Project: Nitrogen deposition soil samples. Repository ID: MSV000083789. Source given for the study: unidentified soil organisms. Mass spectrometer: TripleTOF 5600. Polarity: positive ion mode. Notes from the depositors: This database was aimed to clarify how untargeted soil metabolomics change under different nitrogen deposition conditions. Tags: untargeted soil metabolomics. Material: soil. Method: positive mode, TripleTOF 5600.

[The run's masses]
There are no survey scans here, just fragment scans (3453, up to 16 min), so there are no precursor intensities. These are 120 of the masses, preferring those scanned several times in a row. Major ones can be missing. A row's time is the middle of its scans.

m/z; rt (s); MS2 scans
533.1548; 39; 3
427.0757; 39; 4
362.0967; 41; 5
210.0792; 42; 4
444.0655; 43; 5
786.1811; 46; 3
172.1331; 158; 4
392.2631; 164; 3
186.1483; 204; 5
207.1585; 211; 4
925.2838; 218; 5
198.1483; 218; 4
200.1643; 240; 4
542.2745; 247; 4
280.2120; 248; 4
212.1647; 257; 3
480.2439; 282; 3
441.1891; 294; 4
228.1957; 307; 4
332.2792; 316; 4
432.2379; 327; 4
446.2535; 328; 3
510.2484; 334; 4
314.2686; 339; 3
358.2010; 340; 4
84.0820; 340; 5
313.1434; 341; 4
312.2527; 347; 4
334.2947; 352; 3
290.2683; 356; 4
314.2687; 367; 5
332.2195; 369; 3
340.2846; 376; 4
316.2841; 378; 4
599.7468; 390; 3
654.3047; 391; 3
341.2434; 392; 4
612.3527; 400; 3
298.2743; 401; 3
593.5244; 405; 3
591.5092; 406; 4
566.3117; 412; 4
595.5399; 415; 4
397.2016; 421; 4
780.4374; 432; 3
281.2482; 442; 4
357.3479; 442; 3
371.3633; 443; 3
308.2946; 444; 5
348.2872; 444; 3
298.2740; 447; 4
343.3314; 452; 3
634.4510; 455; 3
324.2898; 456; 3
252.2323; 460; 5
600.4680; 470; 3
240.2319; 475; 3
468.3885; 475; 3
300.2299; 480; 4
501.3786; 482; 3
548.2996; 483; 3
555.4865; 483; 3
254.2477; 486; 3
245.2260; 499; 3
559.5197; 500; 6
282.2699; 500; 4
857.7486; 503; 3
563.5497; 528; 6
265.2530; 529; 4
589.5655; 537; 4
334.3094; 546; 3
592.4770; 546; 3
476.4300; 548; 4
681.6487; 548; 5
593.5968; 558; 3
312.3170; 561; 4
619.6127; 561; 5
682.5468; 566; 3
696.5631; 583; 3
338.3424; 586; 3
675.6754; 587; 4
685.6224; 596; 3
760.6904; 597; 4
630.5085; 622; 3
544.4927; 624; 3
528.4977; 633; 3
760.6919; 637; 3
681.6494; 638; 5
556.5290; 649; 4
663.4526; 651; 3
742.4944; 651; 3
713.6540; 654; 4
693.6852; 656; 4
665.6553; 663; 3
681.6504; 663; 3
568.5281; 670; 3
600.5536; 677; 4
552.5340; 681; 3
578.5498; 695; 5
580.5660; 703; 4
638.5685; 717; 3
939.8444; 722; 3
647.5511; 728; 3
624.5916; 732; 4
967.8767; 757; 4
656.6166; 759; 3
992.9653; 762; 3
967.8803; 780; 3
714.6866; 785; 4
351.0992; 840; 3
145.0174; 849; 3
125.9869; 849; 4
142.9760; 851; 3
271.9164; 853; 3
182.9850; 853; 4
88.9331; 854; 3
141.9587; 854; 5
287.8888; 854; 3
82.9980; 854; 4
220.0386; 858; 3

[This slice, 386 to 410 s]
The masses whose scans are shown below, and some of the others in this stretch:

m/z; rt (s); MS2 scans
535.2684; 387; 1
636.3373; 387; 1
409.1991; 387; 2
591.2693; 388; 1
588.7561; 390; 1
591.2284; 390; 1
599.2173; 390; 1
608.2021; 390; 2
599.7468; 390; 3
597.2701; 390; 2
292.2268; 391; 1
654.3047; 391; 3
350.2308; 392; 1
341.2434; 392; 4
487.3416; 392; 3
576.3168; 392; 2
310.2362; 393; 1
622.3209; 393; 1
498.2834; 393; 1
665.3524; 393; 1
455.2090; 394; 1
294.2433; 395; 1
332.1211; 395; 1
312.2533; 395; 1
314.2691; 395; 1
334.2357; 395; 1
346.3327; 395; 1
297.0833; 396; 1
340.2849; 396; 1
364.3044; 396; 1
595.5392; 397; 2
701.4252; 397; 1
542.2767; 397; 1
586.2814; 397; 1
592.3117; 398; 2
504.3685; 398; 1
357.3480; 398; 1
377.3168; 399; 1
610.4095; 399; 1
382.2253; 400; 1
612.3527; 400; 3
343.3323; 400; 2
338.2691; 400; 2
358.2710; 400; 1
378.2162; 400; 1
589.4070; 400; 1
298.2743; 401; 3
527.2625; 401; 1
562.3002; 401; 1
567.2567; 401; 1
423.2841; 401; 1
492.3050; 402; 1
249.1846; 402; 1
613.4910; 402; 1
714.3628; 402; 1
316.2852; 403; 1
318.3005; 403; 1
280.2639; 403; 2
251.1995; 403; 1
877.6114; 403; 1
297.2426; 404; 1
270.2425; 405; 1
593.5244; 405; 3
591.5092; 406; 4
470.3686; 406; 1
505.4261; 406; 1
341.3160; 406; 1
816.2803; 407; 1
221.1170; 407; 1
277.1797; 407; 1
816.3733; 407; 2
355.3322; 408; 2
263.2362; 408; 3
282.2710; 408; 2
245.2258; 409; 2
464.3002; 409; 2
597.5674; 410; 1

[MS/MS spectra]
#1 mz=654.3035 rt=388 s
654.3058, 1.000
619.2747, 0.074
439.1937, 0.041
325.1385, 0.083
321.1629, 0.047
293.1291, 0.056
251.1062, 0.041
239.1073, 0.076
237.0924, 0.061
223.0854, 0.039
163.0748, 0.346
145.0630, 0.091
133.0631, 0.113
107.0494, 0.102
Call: Ion formula probably C39H44NO8+. (p = 0.58).
Structure candidates for C39H40O8 [M+NH4]+, most likely first: 0.05 c1cc(C(CC(c2ccc(OCC3CO3)cc2)c2ccc(OCC3CO3)cc2)c2ccc(OCC3CO3)cc2)ccc1OCC1CO1; 0.04 c1cc(OCC2CO2)cc(C(CC(c2cccc(OCC3CO3)c2)c2cccc(OCC3CO3)c2)c2cccc(OCC3CO3)c2)c1; 0.04 c1cc(OCC2CO2)cc(C(CC(c2cccc(OCC3CO3)c2)c2cccc(OCC3CO3)c2)c2ccc(OCC3CO3)cc2)c1; 0.87 something else
Peak assignments: m/z 654.3058 C39H44NO8+ precursor; m/z 321.1629 C25H21+; m/z 251.1062 C17H15O2+; m/z 239.1073 C16H15O2+; m/z 237.0924 C16H13O2+; m/z 163.0748 C10H11O2+; m/z 107.0494 C7H7O+

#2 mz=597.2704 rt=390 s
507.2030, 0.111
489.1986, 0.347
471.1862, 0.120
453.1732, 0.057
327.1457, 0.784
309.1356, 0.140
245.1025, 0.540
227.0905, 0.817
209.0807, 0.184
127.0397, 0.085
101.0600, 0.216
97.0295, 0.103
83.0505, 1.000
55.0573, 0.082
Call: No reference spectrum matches. Formula: undetermined. Fragments with one fitting formula: 127.0397 C6H7O3+, 101.0600 C5H9O2+.

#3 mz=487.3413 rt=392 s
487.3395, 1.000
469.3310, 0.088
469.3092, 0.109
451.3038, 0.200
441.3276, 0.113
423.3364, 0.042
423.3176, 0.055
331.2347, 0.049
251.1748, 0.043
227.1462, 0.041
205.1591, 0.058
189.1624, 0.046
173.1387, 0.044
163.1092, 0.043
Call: Ion formula probably C30H47O5+. A better scan would help confirm this.

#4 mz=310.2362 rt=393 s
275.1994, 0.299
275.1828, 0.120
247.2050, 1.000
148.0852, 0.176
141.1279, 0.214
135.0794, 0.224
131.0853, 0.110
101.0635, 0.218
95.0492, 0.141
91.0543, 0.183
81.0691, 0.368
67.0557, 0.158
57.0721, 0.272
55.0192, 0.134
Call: Ion formula C18H32NO3+; adduct and structure open. (p = 0.99).
Peak assignments: m/z 275.1994 C18H27O2+ (loss of H2O + NH3); m/z 247.2050 C17H27O+ (loss of CH5NO2); m/z 141.1279 C9H17O+; m/z 135.0794 C9H11O+; m/z 131.0853 C10H11+; m/z 95.0492 C6H7O+; m/z 91.0543 C7H7+; m/z 81.0691 C6H9+

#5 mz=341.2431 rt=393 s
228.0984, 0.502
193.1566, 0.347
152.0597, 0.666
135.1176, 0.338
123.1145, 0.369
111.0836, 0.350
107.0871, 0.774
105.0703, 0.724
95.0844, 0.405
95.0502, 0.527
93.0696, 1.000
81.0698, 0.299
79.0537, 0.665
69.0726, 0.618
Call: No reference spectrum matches. Formula: undetermined. Fragments with one fitting formula: 135.1176 C10H15+, 105.0703 C8H9+, 93.0696 C7H9+, 81.0698 C6H9+, 79.0537 C6H7+.

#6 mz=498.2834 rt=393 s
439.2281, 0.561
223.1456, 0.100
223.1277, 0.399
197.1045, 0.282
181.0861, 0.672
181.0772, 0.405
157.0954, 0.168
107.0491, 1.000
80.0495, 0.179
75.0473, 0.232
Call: Ion formula probably C29H40NO6+. A better scan would help confirm this. (p = 0.63).
Peak assignments: m/z 197.1045 C10H15NO3+•; m/z 181.0861 C10H13O3+; m/z 107.0491 C7H7O+; m/z 80.0495 C5H6N+

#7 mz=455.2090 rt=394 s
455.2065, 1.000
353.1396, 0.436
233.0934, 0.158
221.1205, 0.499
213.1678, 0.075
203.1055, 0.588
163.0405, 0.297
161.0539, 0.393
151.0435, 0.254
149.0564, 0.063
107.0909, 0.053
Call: Ion formula probably C26H31O7+. A better scan would help confirm this.

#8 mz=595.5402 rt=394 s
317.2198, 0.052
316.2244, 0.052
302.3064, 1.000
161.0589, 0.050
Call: Ion formula probably C36H71N2O4+. (p = 0.89).
Peak assignments: m/z 302.3064 C18H40NO2+; m/z 161.0589 C10H9O2+

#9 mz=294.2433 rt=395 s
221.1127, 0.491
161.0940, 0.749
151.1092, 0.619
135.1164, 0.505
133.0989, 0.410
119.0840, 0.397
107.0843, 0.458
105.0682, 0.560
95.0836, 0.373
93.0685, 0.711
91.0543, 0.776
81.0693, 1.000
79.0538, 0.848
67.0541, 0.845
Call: Ion formula C18H32NO2+; adduct and structure open. A better scan would help confirm this.

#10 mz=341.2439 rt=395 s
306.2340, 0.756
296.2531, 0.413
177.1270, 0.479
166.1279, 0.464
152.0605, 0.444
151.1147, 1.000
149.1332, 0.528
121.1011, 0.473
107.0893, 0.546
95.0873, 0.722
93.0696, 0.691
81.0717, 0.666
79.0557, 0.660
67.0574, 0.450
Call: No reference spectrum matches. Formula: undetermined. Fragments with one fitting formula: 149.1332 C11H17+, 121.1011 C9H13+, 93.0696 C7H9+.

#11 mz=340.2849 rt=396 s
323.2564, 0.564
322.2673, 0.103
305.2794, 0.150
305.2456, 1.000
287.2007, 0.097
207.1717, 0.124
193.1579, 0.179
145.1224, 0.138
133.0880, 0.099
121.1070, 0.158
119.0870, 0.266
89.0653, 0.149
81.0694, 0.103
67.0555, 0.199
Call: Ion formula C20H38NO3+; adduct and structure open. (p = 0.99).
Peak assignments: m/z 323.2564 C20H35O3+ (loss of NH3); m/z 305.2456 C20H33O2+ (loss of H2O + NH3); m/z 193.1579 C13H21O+; m/z 145.1224 C8H17O2+; m/z 81.0694 C6H9+

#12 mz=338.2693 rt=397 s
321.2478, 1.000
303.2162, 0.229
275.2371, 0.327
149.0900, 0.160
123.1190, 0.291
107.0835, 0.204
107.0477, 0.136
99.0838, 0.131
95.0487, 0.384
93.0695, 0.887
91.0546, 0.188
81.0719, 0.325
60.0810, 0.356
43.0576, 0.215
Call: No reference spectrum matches. Formula: undetermined. Fragments with one fitting formula: 93.0695 C7H9+, 91.0546 C7H7+, 60.0810 C3H10N+.

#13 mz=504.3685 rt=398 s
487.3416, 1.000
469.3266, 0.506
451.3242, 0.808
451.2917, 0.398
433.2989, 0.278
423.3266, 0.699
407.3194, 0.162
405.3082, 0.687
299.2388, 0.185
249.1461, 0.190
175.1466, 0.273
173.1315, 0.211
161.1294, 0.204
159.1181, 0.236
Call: Ion formula probably C30H50NO5+. A better scan would help confirm this.

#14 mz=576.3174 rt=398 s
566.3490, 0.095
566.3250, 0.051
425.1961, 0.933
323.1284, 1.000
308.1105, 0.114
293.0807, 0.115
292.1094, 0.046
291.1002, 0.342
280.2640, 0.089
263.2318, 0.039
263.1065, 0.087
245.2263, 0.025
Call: Ion formula probably C31H46NO9+. Much of the strong signal is not assigned to this ion.

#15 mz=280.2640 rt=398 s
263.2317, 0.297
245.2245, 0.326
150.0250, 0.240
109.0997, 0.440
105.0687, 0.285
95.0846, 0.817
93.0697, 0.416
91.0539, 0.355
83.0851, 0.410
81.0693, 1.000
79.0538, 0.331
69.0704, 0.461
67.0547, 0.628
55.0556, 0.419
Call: Tentatively the lipid FA 18:2 amide (C18H33NO, [M+H]+). (p = 0.65).
Peak assignments: m/z 245.2245 C18H29+ (loss of H2O + NH3); m/z 95.0846 C7H11+; m/z 93.0697 C7H9+; m/z 91.0539 C7H7+; m/z 83.0851 C6H11+; m/z 81.0693 C6H9+; m/z 79.0538 C6H7+; m/z 69.0704 C5H9+; m/z 67.0547 C5H7+

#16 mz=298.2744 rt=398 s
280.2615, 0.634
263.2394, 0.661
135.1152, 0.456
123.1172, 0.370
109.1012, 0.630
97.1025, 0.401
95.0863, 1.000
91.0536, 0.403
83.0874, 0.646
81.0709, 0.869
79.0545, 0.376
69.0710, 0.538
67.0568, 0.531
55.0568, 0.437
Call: Ion formula C18H36NO2+; adduct and structure open. A better scan would help confirm this.

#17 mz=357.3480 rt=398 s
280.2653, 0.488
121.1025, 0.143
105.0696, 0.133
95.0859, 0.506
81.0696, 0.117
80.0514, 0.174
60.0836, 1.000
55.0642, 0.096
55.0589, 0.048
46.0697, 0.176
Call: Ion formula probably C21H45N2O2+.

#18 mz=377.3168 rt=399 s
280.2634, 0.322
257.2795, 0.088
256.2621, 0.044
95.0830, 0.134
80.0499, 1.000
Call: Ion formula C23H41N2O2+; adduct and structure open. (p = 0.97).
Peak assignments: m/z 280.2634 C18H34NO+ (loss of C5H7NO); m/z 256.2621 C16H34NO+; m/z 80.0499 C5H6N+

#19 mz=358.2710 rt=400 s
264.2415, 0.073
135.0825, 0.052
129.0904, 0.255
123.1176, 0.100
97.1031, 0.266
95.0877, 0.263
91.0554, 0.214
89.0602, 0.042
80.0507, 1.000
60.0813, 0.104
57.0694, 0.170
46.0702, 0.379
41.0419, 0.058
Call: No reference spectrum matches. Formula: undetermined. Fragments with one fitting formula: 123.1176 C9H15+, 60.0813 C3H10N+, 57.0694 C4H9+.

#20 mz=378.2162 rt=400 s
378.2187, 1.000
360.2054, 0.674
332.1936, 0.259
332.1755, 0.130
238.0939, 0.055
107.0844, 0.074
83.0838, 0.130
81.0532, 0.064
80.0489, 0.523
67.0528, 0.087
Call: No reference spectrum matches. Formula: undetermined. Mass differences fit H2O to 360.2054, C2H6O to 332.1755. Fragments with one fitting formula: 80.0489 C5H6N+.

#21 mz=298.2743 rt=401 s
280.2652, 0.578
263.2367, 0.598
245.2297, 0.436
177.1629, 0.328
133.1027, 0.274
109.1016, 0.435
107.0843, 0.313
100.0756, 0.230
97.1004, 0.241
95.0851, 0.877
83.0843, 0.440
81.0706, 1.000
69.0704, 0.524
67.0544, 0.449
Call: Ion formula C18H36NO2+; adduct and structure open. (p = 1.00).
Peak assignments: m/z 280.2652 C18H34NO+ (loss of H2O); m/z 263.2367 C18H31O+ (loss of H2O + NH3); m/z 109.1016 C8H13+; m/z 100.0756 C5H10NO+; m/z 97.1004 C7H13+; m/z 95.0851 C7H11+; m/z 81.0706 C6H9+; m/z 69.0704 C5H9+; m/z 67.0544 C5H7+

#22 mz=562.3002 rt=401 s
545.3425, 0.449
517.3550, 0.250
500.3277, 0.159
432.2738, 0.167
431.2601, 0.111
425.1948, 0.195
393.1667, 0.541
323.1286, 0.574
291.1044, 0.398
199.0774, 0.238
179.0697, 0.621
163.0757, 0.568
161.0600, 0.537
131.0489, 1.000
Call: Ion formula C30H44NO9+; adduct and structure open. (p = 1.00).
Peak assignments: m/z 432.2738 C25H38NO5+; m/z 431.2601 C29H35O3+; m/z 291.1044 C22H13N+•; m/z 179.0697 C10H11O3+; m/z 163.0757 C10H11O2+; m/z 161.0600 C10H9O2+; m/z 131.0489 C9H7O+

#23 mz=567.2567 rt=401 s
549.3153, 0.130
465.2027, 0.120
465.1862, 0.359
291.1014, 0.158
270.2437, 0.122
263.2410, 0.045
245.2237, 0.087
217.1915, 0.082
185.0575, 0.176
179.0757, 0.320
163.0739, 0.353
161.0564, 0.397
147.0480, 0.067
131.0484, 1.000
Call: [M+Na]+ of C30H40O9; best candidate, uncertain: COc1cc(C(O)C(COC(=O)CC(C)C)Oc2ccc(C=CCOC(=O)CC(C)C)cc2OC)ccc1O. (p = 0.61). Class: Phenols.
Structure candidates for C30H40O9 [M+Na]+, most likely first: 0.61 COc1cc(C(O)C(COC(=O)CC(C)C)Oc2ccc(C=CCOC(=O)CC(C)C)cc2OC)ccc1O; 0.39 something else
Peak assignments: m/z 465.1862 C25H30NaO7+; m/z 291.1014 C19H15O3+; m/z 185.0575 C10H10NaO2+; m/z 163.0739 C8H12NaO2+; m/z 161.0564 C8H10NaO2+; m/z 131.0484 C9H7O+

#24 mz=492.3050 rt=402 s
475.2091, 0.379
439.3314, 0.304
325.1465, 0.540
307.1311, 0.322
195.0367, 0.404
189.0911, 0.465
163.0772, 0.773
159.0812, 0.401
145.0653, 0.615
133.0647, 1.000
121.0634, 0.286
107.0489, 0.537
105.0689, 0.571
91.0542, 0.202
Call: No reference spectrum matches. Formula: undetermined. Fragments with one fitting formula: 91.0542 C7H7+.

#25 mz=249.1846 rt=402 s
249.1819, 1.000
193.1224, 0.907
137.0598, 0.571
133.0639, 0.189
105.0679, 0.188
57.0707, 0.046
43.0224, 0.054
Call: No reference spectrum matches. Candidate ion formulas, none certain: C16H25O2+ 0.79. Under C16H25O2+: fragment formulas: 193.1224 C12H17O2+, 137.0598 C8H9O2+, 133.0639 C9H9O+, 57.0707 C4H9+. Mass differences fit C4H8 to 193.1224.

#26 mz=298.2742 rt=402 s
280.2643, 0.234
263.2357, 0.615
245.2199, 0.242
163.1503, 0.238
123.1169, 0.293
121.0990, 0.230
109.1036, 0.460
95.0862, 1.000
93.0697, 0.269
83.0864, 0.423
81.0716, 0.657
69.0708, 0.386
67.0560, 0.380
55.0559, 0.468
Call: Ion formula C18H36NO2+; adduct and structure open. (p = 1.00).
Peak assignments: m/z 280.2643 C18H34NO+ (loss of H2O); m/z 263.2357 C18H31O+ (loss of H2O + NH3); m/z 123.1169 C9H15+; m/z 95.0862 C7H11+; m/z 93.0697 C7H9+; m/z 83.0864 C6H11+; m/z 69.0708 C5H9+

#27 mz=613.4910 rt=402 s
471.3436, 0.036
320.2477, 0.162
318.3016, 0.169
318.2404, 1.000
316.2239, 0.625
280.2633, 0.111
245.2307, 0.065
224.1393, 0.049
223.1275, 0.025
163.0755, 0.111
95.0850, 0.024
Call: Ion formula probably C36H66N2NaO4+. (p = 0.85).
Peak assignments: m/z 318.3016 C18H40NO3+; m/z 316.2239 C18H31NNaO2+; m/z 280.2633 C18H34NO+; m/z 163.0755 C10H11O2+

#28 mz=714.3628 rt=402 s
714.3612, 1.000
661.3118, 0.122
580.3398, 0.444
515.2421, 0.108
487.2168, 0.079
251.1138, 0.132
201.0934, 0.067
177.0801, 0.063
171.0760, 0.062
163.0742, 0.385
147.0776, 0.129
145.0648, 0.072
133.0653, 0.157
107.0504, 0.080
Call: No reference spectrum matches. Formula: undetermined. Fragments with one fitting formula: 171.0760 C7H11N2O3+.

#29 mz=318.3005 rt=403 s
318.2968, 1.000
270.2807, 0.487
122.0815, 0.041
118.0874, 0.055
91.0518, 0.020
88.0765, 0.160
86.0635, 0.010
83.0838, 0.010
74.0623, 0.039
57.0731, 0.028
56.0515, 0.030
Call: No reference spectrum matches. Candidate ion formulas, none certain: C18H40NO3+ 0.68. Under C18H40NO3+: peaks explained: 270.2807 C17H36NO+, 122.0815 C4H12NO3+, 88.0765 C4H10NO+.

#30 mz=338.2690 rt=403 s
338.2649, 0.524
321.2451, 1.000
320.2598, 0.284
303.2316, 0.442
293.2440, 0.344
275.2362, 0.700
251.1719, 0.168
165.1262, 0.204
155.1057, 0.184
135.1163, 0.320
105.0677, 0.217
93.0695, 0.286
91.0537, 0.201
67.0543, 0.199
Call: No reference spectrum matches. Formula: undetermined. Mass differences fit H2O to 320.2598, H2O + NH3 to 303.2316. Fragments with one fitting formula: 135.1163 C10H15+, 93.0695 C7H9+, 91.0537 C7H7+, 67.0543 C5H7+.

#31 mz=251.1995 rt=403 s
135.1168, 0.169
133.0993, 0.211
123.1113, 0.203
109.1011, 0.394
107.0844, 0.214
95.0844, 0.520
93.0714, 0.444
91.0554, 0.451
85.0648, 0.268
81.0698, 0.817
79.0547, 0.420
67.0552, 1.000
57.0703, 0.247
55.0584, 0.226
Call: Ion formula C16H27O2+; adduct and structure open. (p = 1.00). Class: Fatty Acyls.
Peak assignments: m/z 135.1168 C10H15+; m/z 109.1011 C8H13+; m/z 107.0844 C8H11+; m/z 95.0844 C7H11+; m/z 85.0648 C5H9O+; m/z 81.0698 C6H9+; m/z 79.0547 C6H7+; m/z 67.0552 C5H7+; m/z 57.0703 C4H9+

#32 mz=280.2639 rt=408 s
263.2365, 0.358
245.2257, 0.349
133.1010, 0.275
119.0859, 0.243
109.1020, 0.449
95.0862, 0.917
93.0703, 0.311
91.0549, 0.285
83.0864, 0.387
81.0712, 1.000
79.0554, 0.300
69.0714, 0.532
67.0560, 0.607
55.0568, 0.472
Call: Ion formula C18H34NO+; adduct and structure open. (p = 1.00). Class: Fatty Acyls.
Peak assignments: m/z 263.2365 C18H31O+ (loss of NH3); m/z 245.2257 C18H29+ (loss of H2O + NH3); m/z 133.1010 C10H13+; m/z 119.0859 C9H11+; m/z 109.1020 C8H13+; m/z 95.0862 C7H11+; m/z 93.0703 C7H9+; m/z 91.0549 C7H7+; m/z 83.0864 C6H11+

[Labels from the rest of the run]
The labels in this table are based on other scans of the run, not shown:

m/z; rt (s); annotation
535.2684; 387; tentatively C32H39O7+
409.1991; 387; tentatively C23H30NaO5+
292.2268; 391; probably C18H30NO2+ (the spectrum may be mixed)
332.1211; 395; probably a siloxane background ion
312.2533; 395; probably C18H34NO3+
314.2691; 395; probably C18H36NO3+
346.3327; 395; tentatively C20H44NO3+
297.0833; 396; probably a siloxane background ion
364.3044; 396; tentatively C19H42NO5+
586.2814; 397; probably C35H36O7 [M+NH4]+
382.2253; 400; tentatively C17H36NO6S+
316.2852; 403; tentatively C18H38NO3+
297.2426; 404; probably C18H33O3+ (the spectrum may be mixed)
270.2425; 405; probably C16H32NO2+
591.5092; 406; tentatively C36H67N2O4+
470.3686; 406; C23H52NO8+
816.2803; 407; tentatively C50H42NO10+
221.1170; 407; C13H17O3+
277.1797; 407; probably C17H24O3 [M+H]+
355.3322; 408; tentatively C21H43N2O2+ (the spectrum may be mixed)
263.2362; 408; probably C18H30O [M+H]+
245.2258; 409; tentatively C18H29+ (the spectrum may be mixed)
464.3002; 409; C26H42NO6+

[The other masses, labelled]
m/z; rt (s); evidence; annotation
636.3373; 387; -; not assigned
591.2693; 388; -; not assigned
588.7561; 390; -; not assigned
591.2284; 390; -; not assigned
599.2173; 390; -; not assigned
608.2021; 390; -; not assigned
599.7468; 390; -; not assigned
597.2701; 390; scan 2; not assigned
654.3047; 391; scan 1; tentatively C39H44NO8+
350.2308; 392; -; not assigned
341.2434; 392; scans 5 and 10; not assigned
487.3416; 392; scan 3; tentatively C30H47O5+
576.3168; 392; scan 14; tentatively C31H46NO9+ (the spectrum may be mixed)
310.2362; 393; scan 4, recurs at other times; C18H32NO3+ (perhaps background, or a peak's tail)
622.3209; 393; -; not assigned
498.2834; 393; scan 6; tentatively C29H40NO6+
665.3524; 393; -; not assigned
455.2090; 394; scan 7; tentatively C26H31O7+
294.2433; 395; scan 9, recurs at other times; probably C18H32NO2+ (perhaps background, or a peak's tail)
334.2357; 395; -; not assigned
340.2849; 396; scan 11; C20H38NO3+
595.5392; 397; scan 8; tentatively C36H71N2O4+
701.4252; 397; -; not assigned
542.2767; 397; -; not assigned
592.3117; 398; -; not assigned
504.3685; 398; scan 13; tentatively C30H50NO5+
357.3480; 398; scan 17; tentatively C21H45N2O2+
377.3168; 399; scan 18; C23H41N2O2+
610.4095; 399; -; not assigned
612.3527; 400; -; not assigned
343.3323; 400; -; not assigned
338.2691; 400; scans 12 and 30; not assigned
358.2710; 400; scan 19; not assigned
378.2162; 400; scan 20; not assigned
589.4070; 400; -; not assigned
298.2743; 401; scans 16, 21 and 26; probably C18H36NO2+
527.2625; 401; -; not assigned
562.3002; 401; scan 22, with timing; probably [M+NH4]+ of the molecule that gives 567.2567 (C30H40O9)
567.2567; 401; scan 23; tentatively COc1cc(C(O)C(COC(=O)CC(C)C)Oc2ccc(C=CCOC(=O)CC(C)C)cc2OC)ccc1O, C30H40O9 [M+Na]+
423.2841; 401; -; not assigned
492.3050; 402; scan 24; not assigned
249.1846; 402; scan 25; not assigned
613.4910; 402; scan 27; tentatively C36H66N2NaO4+
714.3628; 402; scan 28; not assigned
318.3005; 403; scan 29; not assigned
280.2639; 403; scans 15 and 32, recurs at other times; tentatively FA 18:2 amide, C18H33NO [M+H]+ (perhaps background, or a peak's tail)
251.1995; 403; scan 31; C16H27O2+
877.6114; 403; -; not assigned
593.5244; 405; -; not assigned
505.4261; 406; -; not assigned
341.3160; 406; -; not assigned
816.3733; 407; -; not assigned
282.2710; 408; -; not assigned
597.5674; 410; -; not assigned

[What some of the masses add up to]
- At 401 s, 2 masses probably come from one molecule, tentatively COc1cc(C(O)C(COC(=O)CC(C)C)Oc2ccc(C=CCOC(=O)CC(C)C)cc2OC)ccc1O (C30H40O9): 567.2567 [M+Na]+ and 562.3002 [M+NH4]+.